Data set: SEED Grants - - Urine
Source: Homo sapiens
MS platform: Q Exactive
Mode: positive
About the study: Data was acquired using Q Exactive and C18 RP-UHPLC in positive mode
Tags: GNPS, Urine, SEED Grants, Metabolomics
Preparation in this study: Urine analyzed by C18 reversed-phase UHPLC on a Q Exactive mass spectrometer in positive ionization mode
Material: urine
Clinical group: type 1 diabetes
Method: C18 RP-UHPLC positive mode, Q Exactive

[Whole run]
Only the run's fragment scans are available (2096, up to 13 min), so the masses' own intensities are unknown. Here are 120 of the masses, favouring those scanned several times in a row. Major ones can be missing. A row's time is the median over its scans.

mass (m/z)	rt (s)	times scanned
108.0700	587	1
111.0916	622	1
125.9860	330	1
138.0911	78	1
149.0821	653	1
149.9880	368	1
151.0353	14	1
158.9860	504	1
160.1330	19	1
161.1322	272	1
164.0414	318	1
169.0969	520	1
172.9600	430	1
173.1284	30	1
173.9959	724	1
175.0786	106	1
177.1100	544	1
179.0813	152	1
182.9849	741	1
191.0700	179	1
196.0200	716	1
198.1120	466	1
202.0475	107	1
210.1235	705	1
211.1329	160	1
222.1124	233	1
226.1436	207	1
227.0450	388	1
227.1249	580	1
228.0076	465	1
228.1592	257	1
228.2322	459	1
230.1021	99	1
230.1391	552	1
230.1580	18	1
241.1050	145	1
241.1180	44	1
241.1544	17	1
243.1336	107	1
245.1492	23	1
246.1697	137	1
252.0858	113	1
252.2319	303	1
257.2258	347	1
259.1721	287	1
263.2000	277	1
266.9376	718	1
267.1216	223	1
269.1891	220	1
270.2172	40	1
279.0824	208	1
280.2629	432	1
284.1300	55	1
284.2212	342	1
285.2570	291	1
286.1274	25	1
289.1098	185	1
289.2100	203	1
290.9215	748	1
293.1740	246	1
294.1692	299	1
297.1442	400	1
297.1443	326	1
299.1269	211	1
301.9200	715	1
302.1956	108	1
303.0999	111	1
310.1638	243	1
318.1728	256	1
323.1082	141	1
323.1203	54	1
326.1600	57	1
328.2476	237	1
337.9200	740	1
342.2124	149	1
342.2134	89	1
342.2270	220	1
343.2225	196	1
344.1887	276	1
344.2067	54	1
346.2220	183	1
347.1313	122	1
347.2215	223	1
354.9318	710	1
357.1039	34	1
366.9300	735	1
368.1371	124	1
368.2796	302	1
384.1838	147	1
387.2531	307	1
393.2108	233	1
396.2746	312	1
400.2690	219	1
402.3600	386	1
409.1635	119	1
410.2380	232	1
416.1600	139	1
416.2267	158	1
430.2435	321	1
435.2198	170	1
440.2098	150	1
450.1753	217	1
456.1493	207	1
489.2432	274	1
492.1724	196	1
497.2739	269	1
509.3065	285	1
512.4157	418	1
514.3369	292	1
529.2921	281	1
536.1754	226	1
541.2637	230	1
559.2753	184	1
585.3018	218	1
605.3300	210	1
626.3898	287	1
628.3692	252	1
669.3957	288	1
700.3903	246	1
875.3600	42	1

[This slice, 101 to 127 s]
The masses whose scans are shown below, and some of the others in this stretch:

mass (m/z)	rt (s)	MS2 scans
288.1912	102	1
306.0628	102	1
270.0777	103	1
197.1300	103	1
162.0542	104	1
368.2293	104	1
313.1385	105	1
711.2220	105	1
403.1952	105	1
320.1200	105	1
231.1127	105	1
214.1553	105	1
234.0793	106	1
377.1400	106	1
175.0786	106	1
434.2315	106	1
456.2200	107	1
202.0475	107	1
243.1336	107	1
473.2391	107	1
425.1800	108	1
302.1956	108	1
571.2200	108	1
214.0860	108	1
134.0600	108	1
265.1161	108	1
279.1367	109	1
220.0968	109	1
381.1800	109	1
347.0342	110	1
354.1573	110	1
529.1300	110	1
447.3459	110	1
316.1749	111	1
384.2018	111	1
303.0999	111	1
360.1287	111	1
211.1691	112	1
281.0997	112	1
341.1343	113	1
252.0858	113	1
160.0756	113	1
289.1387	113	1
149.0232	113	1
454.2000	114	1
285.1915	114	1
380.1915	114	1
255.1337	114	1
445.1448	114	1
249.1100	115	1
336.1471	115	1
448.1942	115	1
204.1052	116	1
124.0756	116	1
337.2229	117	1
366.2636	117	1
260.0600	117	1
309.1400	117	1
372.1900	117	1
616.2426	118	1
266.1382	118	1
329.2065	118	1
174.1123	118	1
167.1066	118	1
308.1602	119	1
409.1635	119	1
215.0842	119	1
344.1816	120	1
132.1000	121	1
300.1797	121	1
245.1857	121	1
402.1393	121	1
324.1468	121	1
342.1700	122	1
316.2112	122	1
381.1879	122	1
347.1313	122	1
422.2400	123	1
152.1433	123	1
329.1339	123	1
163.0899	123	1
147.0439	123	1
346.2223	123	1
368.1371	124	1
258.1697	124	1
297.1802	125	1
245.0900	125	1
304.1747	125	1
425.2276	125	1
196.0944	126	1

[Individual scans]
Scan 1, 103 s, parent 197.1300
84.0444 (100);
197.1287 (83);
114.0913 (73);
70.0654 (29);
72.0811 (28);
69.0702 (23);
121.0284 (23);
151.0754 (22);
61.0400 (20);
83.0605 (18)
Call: By mass alone: 114.0913 C6H12NO+, 84.0444 C4H6NO+, 83.0605 C4H7N2+, 72.0811 C4H10N+, 70.0654 C4H8N+, 69.0702 C5H9+.

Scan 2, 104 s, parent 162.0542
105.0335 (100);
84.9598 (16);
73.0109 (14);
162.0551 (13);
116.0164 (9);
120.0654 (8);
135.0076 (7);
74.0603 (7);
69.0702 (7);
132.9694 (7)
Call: Best ion formula, uncertain: C9H8NO2+.
Ranked candidates for C9H9NO3 [M+H-H2O]+:
  Hippuric acid, O=C(O)CNC(=O)c1ccccc1 (18%)
  not listed (82%)
Peak formulas, by exact mass:
  162.0551 precursor
  105.0335 C7H5O+ loss of C2H3NO

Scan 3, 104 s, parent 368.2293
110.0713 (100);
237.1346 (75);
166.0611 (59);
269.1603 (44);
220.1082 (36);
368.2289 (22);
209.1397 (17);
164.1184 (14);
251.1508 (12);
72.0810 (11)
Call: Tentatively CC(C)CC(NC(=O)C(Cc1cnc[nH]1)NC(=O)C(N)C(C)C)C(=O)O or a related isomer (C17H29N5O4, [M+H]+). Likely class: Polypeptides.
Ranked candidates for C17H29N5O4 [M+H]+:
  CCC(C)C(NC(=O)C(Cc1cnc[nH]1)NC(=O)C(N)C(C)C)C(=O)O (12%)
  CC(C)CC(NC(=O)C(Cc1cnc[nH]1)NC(=O)C(N)C(C)C)C(=O)O (12%)
  not listed (76%)
Peak formulas, by exact mass:
  368.2289 precursor
  269.1603 C12H21N4O3+ loss of C5H9NO
  251.1508 C12H19N4O2+
  237.1346 C11H17N4O2+
  220.1082 C11H14N3O2+
  209.1397 C10H17N4O+
  166.0611 C7H8N3O2+
  164.1184 C9H14N3+
  110.0713 C5H8N3+
  72.0810 C4H10N+

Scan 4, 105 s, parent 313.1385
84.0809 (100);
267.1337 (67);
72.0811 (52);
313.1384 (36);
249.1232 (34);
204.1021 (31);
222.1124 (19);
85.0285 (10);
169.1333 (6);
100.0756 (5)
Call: C14H21N2O6+; most likely C14H20N2O6 as [M+H]+. No structure assigned. This scan alone may not settle the call.
Peak formulas, by exact mass:
  313.1384 precursor
  267.1337 C13H19N2O4+ loss of CH2O2
  249.1232 C13H17N2O3+ loss of CH2O2 + H2O
  222.1124 C12H16NO3+ loss of C2H5NO3
  204.1021 C12H14NO2+
  169.1333 C9H17N2O+
  100.0756 C5H10NO+
  85.0285 C4H5O2+
  84.0809 C5H10N+
  72.0811 C4H10N+

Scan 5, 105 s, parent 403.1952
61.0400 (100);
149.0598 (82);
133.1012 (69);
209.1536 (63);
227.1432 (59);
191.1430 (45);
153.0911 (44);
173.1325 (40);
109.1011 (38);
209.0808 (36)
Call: By mass alone: 173.1325 C13H17+, 133.1012 C10H13+, 109.1011 C8H13+.

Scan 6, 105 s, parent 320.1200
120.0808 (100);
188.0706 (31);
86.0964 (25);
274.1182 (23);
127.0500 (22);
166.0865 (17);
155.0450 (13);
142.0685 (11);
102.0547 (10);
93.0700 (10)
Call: By mass alone: 166.0865 C9H12NO2+, 155.0450 C6H7N2O3+, 127.0500 C5H7N2O2+, 120.0808 C8H10N+, 102.0547 C4H8NO2+, 93.0700 C7H9+, 86.0964 C5H12N+.

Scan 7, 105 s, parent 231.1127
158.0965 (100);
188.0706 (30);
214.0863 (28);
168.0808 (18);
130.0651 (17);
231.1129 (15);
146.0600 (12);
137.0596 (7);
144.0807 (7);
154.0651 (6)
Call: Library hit: Tetrahydroharman-3-carboxylic acid; C13H14N2O2; [M+H]+; c1ccc2c3c([nH]c2c1)C(C)NC(C(=O)O)C3. Stereochemistry is not determined. Compound class: Alkaloids and derivatives > Harmala alkaloids.
Peak formulas, by exact mass:
  231.1129 precursor
  214.0863 C13H12NO2+ loss of NH3
  188.0706 C11H10NO2+ loss of C2H5N
  168.0808 C12H10N+ loss of CH5NO2
  158.0965 C11H12N+ loss of C2H3NO2
  154.0651 C11H8N+ loss of C2H7NO2
  146.0600 C9H8NO+ loss of C4H7NO
  144.0807 C10H10N+ loss of C3H5NO2
  130.0651 C9H8N+ indolylmethyl (quinolinium)

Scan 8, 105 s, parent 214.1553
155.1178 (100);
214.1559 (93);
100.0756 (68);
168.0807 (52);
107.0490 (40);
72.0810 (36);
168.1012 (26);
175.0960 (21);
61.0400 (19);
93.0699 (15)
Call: By mass alone: 155.1178 C8H15N2O+, 100.0756 C5H10NO+, 93.0699 C7H9+, 72.0810 C4H10N+.

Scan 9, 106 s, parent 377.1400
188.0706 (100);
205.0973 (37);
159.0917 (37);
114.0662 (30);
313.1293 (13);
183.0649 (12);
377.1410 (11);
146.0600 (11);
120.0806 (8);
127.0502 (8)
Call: By mass alone: 159.0917 C10H11N2+, 127.0502 C5H7N2O2+, 120.0806 C8H10N+, 114.0662 C4H8N3O+.

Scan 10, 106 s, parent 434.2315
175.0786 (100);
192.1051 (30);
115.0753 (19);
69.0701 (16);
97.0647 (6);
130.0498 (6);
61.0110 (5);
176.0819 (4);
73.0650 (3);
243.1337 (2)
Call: Ranked ion formulas (unconfirmed): C19H36N3O6S+ 0.66. The first would be C19H35N3O6S as [M+H]+. Assuming C19H36N3O6S+: assigned ions: 192.1051 C8H18NO2S+, 175.0786 C8H15O2S+, 130.0498 C5H8NO3+, 115.0753 C6H11O2+, 97.0647 C6H9O+, 69.0701 C5H9+, 61.0110 C2H5S+.

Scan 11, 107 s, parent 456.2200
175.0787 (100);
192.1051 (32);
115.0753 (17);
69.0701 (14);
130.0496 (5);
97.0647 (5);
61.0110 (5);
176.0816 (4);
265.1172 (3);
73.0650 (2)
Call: By mass alone: 130.0496 C5H8NO3+, 115.0753 C6H11O2+, 69.0701 C5H9+.

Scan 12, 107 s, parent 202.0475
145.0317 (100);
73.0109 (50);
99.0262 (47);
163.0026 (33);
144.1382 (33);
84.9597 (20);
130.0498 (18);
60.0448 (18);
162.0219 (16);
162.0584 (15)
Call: Best ion formula, uncertain: C9H9NNaO3+. Another ion of the same compound would help confirm this. Much of the strong signal is not assigned to this ion.

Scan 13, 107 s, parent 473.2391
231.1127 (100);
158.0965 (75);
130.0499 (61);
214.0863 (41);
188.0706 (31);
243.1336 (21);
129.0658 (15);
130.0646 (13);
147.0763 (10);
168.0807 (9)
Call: Best ion formula, uncertain: C24H33N4O6+.
Peak formulas, by exact mass:
  243.1336 C11H19N2O4+
  231.1127 C13H15N2O2+
  214.0863 C13H12NO2+
  188.0706 C11H10NO2+
  168.0807 C12H10N+
  158.0965 C11H12N+
  147.0763 C5H11N2O3+
  130.0646 C9H8N+
  130.0499 C5H8NO3+
  129.0658 C5H9N2O2+

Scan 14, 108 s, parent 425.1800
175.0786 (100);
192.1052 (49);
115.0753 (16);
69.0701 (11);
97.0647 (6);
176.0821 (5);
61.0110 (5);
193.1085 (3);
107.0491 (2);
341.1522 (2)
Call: Best ion formula, uncertain: C19H30NaO9+. Another ion of the same compound would help confirm this. Much of the strong signal is not assigned to this ion.

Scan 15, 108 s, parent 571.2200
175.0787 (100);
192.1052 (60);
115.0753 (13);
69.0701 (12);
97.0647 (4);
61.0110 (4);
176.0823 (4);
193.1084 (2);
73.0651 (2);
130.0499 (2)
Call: By mass alone: 115.0753 C6H11O2+, 69.0701 C5H9+.

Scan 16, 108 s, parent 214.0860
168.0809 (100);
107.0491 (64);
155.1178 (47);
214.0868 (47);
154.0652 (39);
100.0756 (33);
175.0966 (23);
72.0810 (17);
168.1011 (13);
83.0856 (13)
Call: Elutes with scan 7, and the two masses fit one molecule, C13H14N2O2, as [M+H]+ there and [M+H-NH3]+ here. That would make the ion C13H12NO2+.
Peak formulas, by exact mass:
  214.0868 precursor
  168.0809 C12H10N+ loss of CH2O2
  154.0652 C11H8N+ loss of C2H4O2
  107.0491 C7H7O+

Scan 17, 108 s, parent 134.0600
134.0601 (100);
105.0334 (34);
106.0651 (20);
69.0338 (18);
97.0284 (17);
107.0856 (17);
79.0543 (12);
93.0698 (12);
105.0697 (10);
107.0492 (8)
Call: C8H8NO+; most likely C8H7NO as [M+H]+. No structure assigned.
Ranked candidates for C8H7NO [M+H]+:
  2-Oxindole, O=C1Cc2ccccc2N1 (22%)
  3-hydroxyindole, Oc1c[nH]c2ccccc12 (13%)
  Mandelonitrile, N#CC(O)c1ccccc1 (7%)
  5-hydroxyindole, Oc1ccc2[nH]ccc2c1 (3%)
  not listed (55%)
Peak formulas, by exact mass:
  134.0601 precursor
  107.0492 C7H7O+ loss of HCN
  106.0651 C7H8N+ loss of CO
  105.0334 C7H5O+ loss of CH3N
  79.0543 C6H7+ loss of C2HNO
  69.0338 C4H5O+ loss of C4H3N

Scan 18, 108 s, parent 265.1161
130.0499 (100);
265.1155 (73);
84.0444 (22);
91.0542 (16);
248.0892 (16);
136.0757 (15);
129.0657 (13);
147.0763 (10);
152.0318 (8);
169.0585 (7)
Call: Best ion formula, uncertain: C11H18N2NaO4+. This scan alone may not settle the call.
Peak formulas, by exact mass:
  265.1155 precursor
  248.0892 C11H15NNaO4+ loss of NH3
  169.0585 C5H10N2NaO3+ loss of C6H8O
  152.0318 C5H7NNaO3+
  147.0763 C5H11N2O3+
  136.0757 C8H10NO+
  130.0499 C5H8NO3+
  129.0657 C5H9N2O2+
  91.0542 C7H7+
  84.0444 C4H6NO+

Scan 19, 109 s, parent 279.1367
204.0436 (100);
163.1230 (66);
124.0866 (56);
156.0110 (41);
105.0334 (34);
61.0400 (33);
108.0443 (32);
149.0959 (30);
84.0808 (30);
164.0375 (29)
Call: By mass alone: 163.1230 C10H15N2+, 149.0959 C10H13O+, 124.0866 C6H10N3+, 84.0808 C5H10N+.

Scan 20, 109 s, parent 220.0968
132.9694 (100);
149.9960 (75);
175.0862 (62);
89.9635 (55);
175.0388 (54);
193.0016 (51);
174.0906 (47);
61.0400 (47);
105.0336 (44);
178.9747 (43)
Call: The ion is C12H14NO3+. Another ion of the same compound would help confirm this. Much of the strong signal is not assigned to this ion.

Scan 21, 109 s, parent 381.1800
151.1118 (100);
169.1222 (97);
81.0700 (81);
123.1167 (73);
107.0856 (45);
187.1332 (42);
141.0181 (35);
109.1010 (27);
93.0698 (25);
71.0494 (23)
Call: Ranked ion formulas (unconfirmed): C22H25N2O4+ 0.76. The first would be C22H24N2O4 as [M+H]+. Assuming C22H25N2O4+: assigned ions: 187.1332 C10H19O3+, 169.1222 C10H17O2+, 151.1118 C10H15O+, 141.0181 C6H5O4+, 123.1167 C9H15+, 109.1010 C8H13+, 107.0856 C8H11+, 93.0698 C7H9+, 81.0700 C6H9+, 71.0494 C4H7O+.

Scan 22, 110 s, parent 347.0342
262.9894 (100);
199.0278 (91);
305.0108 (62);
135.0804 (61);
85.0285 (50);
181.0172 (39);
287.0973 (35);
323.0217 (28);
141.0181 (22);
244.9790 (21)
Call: By mass alone: 135.0804 C9H11O+, 85.0285 C4H5O2+.

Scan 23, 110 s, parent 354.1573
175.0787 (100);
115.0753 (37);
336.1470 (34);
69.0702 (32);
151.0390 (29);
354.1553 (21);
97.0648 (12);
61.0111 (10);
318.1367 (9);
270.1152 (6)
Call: C14H28NO7S+; most likely C14H27NO7S as [M+H]+. No structure assigned.
Peak formulas, by exact mass:
  354.1553 precursor
  336.1470 C14H26NO6S+ loss of H2O
  318.1367 C14H24NO5S+ loss of 2 H2O
  270.1152 C13H20NO3S+
  175.0787 C8H15O2S+
  151.0390 C8H7O3+
  115.0753 C6H11O2+
  97.0648 C6H9O+
  69.0702 C5H9+
  61.0111 C2H5S+

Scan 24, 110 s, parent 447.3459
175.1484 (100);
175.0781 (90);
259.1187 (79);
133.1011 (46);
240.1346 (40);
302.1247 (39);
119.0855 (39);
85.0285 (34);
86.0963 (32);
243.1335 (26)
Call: By mass alone: 133.1011 C10H13+, 119.0855 C9H11+, 86.0963 C5H12N+, 85.0285 C4H5O2+.

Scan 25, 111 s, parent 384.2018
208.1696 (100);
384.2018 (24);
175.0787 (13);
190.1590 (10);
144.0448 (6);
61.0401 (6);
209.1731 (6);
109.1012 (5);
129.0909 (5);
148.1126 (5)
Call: Mass differences fit C6H8O6 to 208.1696. By mass alone: 148.1126 C10H14N+, 129.0909 C7H13O2+, 109.1012 C8H13+.

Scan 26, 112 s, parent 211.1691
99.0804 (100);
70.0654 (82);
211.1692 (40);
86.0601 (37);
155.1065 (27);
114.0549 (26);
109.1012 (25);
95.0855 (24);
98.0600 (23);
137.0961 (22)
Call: Mass differences fit C4H8 to 155.1065. By mass alone: 155.1065 C9H15O2+, 137.0961 C9H13O+, 109.1012 C8H13+, 99.0804 C6H11O+, 95.0855 C7H11+.

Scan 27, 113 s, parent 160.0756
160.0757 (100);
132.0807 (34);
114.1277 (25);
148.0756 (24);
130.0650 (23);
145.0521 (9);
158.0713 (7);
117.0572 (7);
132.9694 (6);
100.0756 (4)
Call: The ion is C10H10NO+.
Peak formulas, by exact mass:
  145.0521 C9H7NO+•
  132.0807 C9H10N+ loss of CO
  130.0650 C9H8N+ loss of CH2O
  117.0572 C8H7N+•

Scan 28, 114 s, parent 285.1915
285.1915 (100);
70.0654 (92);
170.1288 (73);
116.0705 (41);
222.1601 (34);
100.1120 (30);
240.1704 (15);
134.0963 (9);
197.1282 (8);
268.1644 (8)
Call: C13H25N4O3+; most likely C13H24N4O3 as [M+H]+. No structure assigned. Likely class: Carboxylic acids and derivatives.
Peak formulas, by exact mass:
  285.1915 precursor
  268.1644 C13H22N3O3+ loss of NH3
  240.1704 C12H22N3O2+ loss of CH3NO
  222.1601 C12H20N3O+ loss of CH5NO2
  197.1282 C10H17N2O2+ loss of C3H8N2O
  170.1288 C8H16N3O+
  134.0963 C9H12N+
  116.0705 C5H10NO2+
  100.1120 C6H14N+
  70.0654 C4H8N+

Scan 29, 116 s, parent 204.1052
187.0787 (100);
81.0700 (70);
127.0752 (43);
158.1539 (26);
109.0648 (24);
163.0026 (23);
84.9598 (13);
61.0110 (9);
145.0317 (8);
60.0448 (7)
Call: Best ion formula, uncertain: C9H18NO2S+.
Peak formulas, by exact mass:
  187.0787 C9H15O2S+ loss of NH3
  145.0317 C6H9O2S+ loss of C3H9N
  127.0752 C7H11O2+ loss of C2H7NS
  109.0648 C7H9O+
  81.0700 C6H9+
  61.0110 C2H5S+
  60.0448 C2H6NO+

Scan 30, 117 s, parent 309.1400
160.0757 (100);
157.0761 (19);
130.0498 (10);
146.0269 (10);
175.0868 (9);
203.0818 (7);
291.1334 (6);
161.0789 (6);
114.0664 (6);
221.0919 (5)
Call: By mass alone: 130.0498 C5H8NO3+, 114.0664 C4H8N3O+. Ranked ion formulas (unconfirmed): C10H21N4O7+ 0.21.

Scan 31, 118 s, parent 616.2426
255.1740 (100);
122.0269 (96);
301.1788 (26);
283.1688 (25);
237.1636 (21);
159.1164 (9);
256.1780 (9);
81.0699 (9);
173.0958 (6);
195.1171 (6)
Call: The ion is C28H42NO12S+.
Peak formulas, by exact mass:
  301.1788 C19H25O3+
  283.1688 C19H23O2+
  255.1740 C18H23O+
  237.1636 C18H21+
  195.1171 C15H15+
  173.0958 C12H13O+
  159.1164 C12H15+
  122.0269 C3H8NO2S+
  81.0699 C6H9+

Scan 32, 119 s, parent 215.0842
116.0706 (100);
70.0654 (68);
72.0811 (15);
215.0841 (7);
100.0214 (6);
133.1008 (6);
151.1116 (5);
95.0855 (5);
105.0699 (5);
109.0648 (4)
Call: Best ion formula, uncertain: C9H15N2O2S+.
Peak formulas, by exact mass:
  215.0841 precursor
  116.0706 C5H10NO2+ loss of C4H5NS
  109.0648 C7H9O+
  105.0699 C8H9+
  100.0214 C4H6NS+
  95.0855 C7H11+
  72.0811 C4H10N+
  70.0654 C4H8N+

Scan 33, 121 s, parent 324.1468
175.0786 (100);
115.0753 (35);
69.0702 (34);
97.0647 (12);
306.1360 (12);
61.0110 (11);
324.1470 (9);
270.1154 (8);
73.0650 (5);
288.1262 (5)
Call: C13H26NO6S+ fits the precursor's mass; [M+H]+ of C13H25NO6S. Structure not assigned.
Peak formulas, by exact mass:
  324.1470 precursor
  306.1360 C13H24NO5S+ loss of H2O
  288.1262 C13H22NO4S+ loss of 2 H2O
  270.1154 C13H20NO3S+ loss of 3 H2O
  175.0786 C8H15O2S+
  115.0753 C6H11O2+
  97.0647 C6H9O+
  73.0650 C4H9O+
  69.0702 C5H9+
  61.0110 C2H5S+

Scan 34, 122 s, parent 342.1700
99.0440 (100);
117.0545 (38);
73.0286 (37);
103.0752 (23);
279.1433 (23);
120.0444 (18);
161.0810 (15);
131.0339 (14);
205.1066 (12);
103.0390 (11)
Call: Best ion formula, uncertain: C20H24NO4+.
Peak formulas, by exact mass:
  161.0810 C7H13O4+
  131.0339 C5H7O4+
  120.0444 C7H6NO+
  117.0545 C5H9O3+
  103.0752 C5H11O2+
  103.0390 C4H7O3+
  99.0440 C5H7O2+
  73.0286 C3H5O2+

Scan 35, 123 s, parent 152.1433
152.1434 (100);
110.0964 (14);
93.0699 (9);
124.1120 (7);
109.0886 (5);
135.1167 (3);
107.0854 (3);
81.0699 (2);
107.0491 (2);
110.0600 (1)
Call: The ion is C10H18N+.
Peak formulas, by exact mass:
  152.1434 precursor
  135.1167 C10H15+ loss of NH3
  124.1120 C8H14N+ loss of C2H4
  110.0964 C7H12N+ loss of C3H6
  107.0854 C8H11+ loss of C2H7N
  93.0699 C7H9+ loss of C3H9N
  81.0699 C6H9+ loss of C4H9N

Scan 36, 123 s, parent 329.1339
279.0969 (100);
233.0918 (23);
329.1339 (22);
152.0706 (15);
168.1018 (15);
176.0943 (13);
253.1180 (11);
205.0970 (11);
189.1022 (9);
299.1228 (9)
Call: C14H21N2O7+; most likely C14H20N2O7 as [M+H]+. No structure assigned.
Ranked candidates for C14H20N2O7 [M+H]+:
  CC=C(NC1=C(OC)C(=NCC(=O)O)CC(O)(CO)C1)C(=O)O (21%)
  COC1=C(NC(C(=O)O)C(C)O)C=C(CO)CC1=NCC(=O)O (in silico) (7%)
  not listed (72%)
Peak formulas, by exact mass:
  329.1339 precursor
  299.1228 C13H19N2O6+ loss of CH2O
  279.0969 C13H15N2O5+
  253.1180 C12H17N2O4+ loss of C2H4O3
  233.0918 C12H13N2O3+
  205.0970 C11H13N2O2+
  189.1022 C11H13N2O+
  176.0943 C10H12N2O+•
  168.1018 C9H14NO2+
  152.0706 C8H10NO2+

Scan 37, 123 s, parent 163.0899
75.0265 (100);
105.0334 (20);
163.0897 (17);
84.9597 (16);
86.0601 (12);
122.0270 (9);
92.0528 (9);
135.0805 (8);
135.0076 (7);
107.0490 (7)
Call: By mass alone: 86.0601 C4H8NO+. Ranked ion formulas (unconfirmed): C6H15N2OS+ 0.41.

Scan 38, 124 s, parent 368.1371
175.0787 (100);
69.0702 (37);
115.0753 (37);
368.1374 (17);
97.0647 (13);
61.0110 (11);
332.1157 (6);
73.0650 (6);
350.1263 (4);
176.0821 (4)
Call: Formula C14H25NO8S ([M+H]+), rings plus double bonds: 3. No structure assigned.
Peak formulas, by exact mass:
  368.1374 precursor
  350.1263 C14H24NO7S+ loss of H2O
  332.1157 C14H22NO6S+ loss of 2 H2O
  175.0787 C8H15O2S+
  115.0753 C6H11O2+
  97.0647 C6H9O+
  73.0650 C4H9O+
  69.0702 C5H9+
  61.0110 C2H5S+

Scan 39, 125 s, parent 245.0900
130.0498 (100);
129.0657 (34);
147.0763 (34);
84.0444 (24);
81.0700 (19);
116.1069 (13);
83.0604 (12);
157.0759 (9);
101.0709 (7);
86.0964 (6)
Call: By mass alone: 157.0759 C10H9N2+, 130.0498 C5H8NO3+, 129.0657 C5H9N2O2+, 101.0709 C4H9N2O+, 86.0964 C5H12N+, 84.0444 C4H6NO+, 83.0604 C4H7N2+, 81.0700 C6H9+.

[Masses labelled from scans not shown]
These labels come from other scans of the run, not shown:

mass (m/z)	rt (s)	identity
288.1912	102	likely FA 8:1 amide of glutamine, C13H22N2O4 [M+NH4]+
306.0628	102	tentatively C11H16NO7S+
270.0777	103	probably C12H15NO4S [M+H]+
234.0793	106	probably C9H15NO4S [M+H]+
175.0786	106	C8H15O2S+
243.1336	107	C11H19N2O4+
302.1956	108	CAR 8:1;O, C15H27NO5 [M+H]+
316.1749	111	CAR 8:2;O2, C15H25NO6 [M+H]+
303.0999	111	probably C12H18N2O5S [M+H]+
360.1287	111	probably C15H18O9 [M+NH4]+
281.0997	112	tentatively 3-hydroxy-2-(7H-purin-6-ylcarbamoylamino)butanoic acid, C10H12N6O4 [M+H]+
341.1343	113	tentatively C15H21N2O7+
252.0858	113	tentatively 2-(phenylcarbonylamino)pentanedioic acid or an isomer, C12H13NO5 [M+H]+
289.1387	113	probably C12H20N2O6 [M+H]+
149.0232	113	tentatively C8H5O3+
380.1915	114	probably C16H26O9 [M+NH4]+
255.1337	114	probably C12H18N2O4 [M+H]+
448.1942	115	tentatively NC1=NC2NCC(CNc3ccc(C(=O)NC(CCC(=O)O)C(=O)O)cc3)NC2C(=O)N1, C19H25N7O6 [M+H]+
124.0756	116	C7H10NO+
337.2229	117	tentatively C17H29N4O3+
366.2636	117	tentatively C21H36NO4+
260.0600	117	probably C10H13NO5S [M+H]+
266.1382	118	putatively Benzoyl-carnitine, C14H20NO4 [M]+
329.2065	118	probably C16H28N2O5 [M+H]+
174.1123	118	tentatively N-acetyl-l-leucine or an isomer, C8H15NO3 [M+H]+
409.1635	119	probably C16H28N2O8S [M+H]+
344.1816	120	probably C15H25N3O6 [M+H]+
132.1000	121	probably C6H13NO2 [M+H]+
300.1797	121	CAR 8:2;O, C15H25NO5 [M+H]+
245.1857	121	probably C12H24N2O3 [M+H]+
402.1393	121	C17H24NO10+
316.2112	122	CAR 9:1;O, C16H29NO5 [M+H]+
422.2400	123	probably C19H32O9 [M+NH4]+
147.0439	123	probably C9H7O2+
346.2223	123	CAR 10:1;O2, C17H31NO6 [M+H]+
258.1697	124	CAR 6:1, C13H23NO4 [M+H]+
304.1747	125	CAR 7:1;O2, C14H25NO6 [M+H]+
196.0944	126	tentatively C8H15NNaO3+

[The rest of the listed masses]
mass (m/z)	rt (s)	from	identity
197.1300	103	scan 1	unlabelled
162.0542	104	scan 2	tentatively C9H8NO2+
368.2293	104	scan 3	tentatively CC(C)CC(NC(=O)C(Cc1cnc[nH]1)NC(=O)C(N)C(C)C)C(=O)O or an isomer, C17H29N5O4 [M+H]+
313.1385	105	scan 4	probably C14H20N2O6 [M+H]+
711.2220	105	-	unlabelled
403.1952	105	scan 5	unlabelled
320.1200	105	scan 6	unlabelled
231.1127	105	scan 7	putatively Tetrahydroharman-3-carboxylic acid, C13H14N2O2 [M+H]+
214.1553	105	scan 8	unlabelled
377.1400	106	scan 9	unlabelled
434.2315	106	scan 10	unlabelled
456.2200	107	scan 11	unlabelled
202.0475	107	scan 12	tentatively C9H9NNaO3+ (the spectrum may be mixed)
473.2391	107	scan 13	tentatively C24H33N4O6+
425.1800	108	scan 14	tentatively C19H30NaO9+ (the spectrum may be mixed)
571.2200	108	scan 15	unlabelled
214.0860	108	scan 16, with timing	probably [M+H-NH3]+ of the molecule that gives 231.1127 (putatively Tetrahydroharman-3-carboxylic acid)
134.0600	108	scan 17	probably C8H7NO [M+H]+
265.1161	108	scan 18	tentatively C11H18N2NaO4+
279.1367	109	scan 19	unlabelled
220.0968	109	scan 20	probably C12H14NO3+ (the spectrum may be mixed)
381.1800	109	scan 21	unlabelled
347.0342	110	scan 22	unlabelled
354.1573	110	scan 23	probably C14H27NO7S [M+H]+
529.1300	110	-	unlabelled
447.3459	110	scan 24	unlabelled
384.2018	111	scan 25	unlabelled
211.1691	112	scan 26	unlabelled
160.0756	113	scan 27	C10H10NO+
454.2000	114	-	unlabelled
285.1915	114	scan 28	probably C13H24N4O3 [M+H]+
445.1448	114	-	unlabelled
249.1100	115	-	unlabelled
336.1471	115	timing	probably [M+H-H2O]+ of the molecule that gives 354.1573 (C14H27NO7S)
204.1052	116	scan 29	tentatively C9H18NO2S+
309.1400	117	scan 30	unlabelled
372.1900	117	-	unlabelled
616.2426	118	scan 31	C28H42NO12S+
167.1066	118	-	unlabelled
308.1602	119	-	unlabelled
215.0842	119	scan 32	tentatively C9H15N2O2S+
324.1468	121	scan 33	probably C13H25NO6S [M+H]+
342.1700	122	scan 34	tentatively C20H24NO4+
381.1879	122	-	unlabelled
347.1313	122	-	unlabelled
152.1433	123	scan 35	C10H18N+
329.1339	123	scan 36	probably C14H20N2O7 [M+H]+
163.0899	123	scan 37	unlabelled
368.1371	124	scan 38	probably C14H25NO8S [M+H]+
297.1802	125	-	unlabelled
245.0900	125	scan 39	unlabelled
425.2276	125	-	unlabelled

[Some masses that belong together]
- At 105 s, 2 masses probably come from one molecule, putatively Tetrahydroharman-3-carboxylic acid (C13H14N2O2): 231.1127 [M+H]+ and 214.0860 [M+H-NH3]+.
- At 110 s, 2 masses probably come from one molecule, C14H27NO7S: 354.1573 [M+H]+ and 336.1471 [M+H-H2O]+.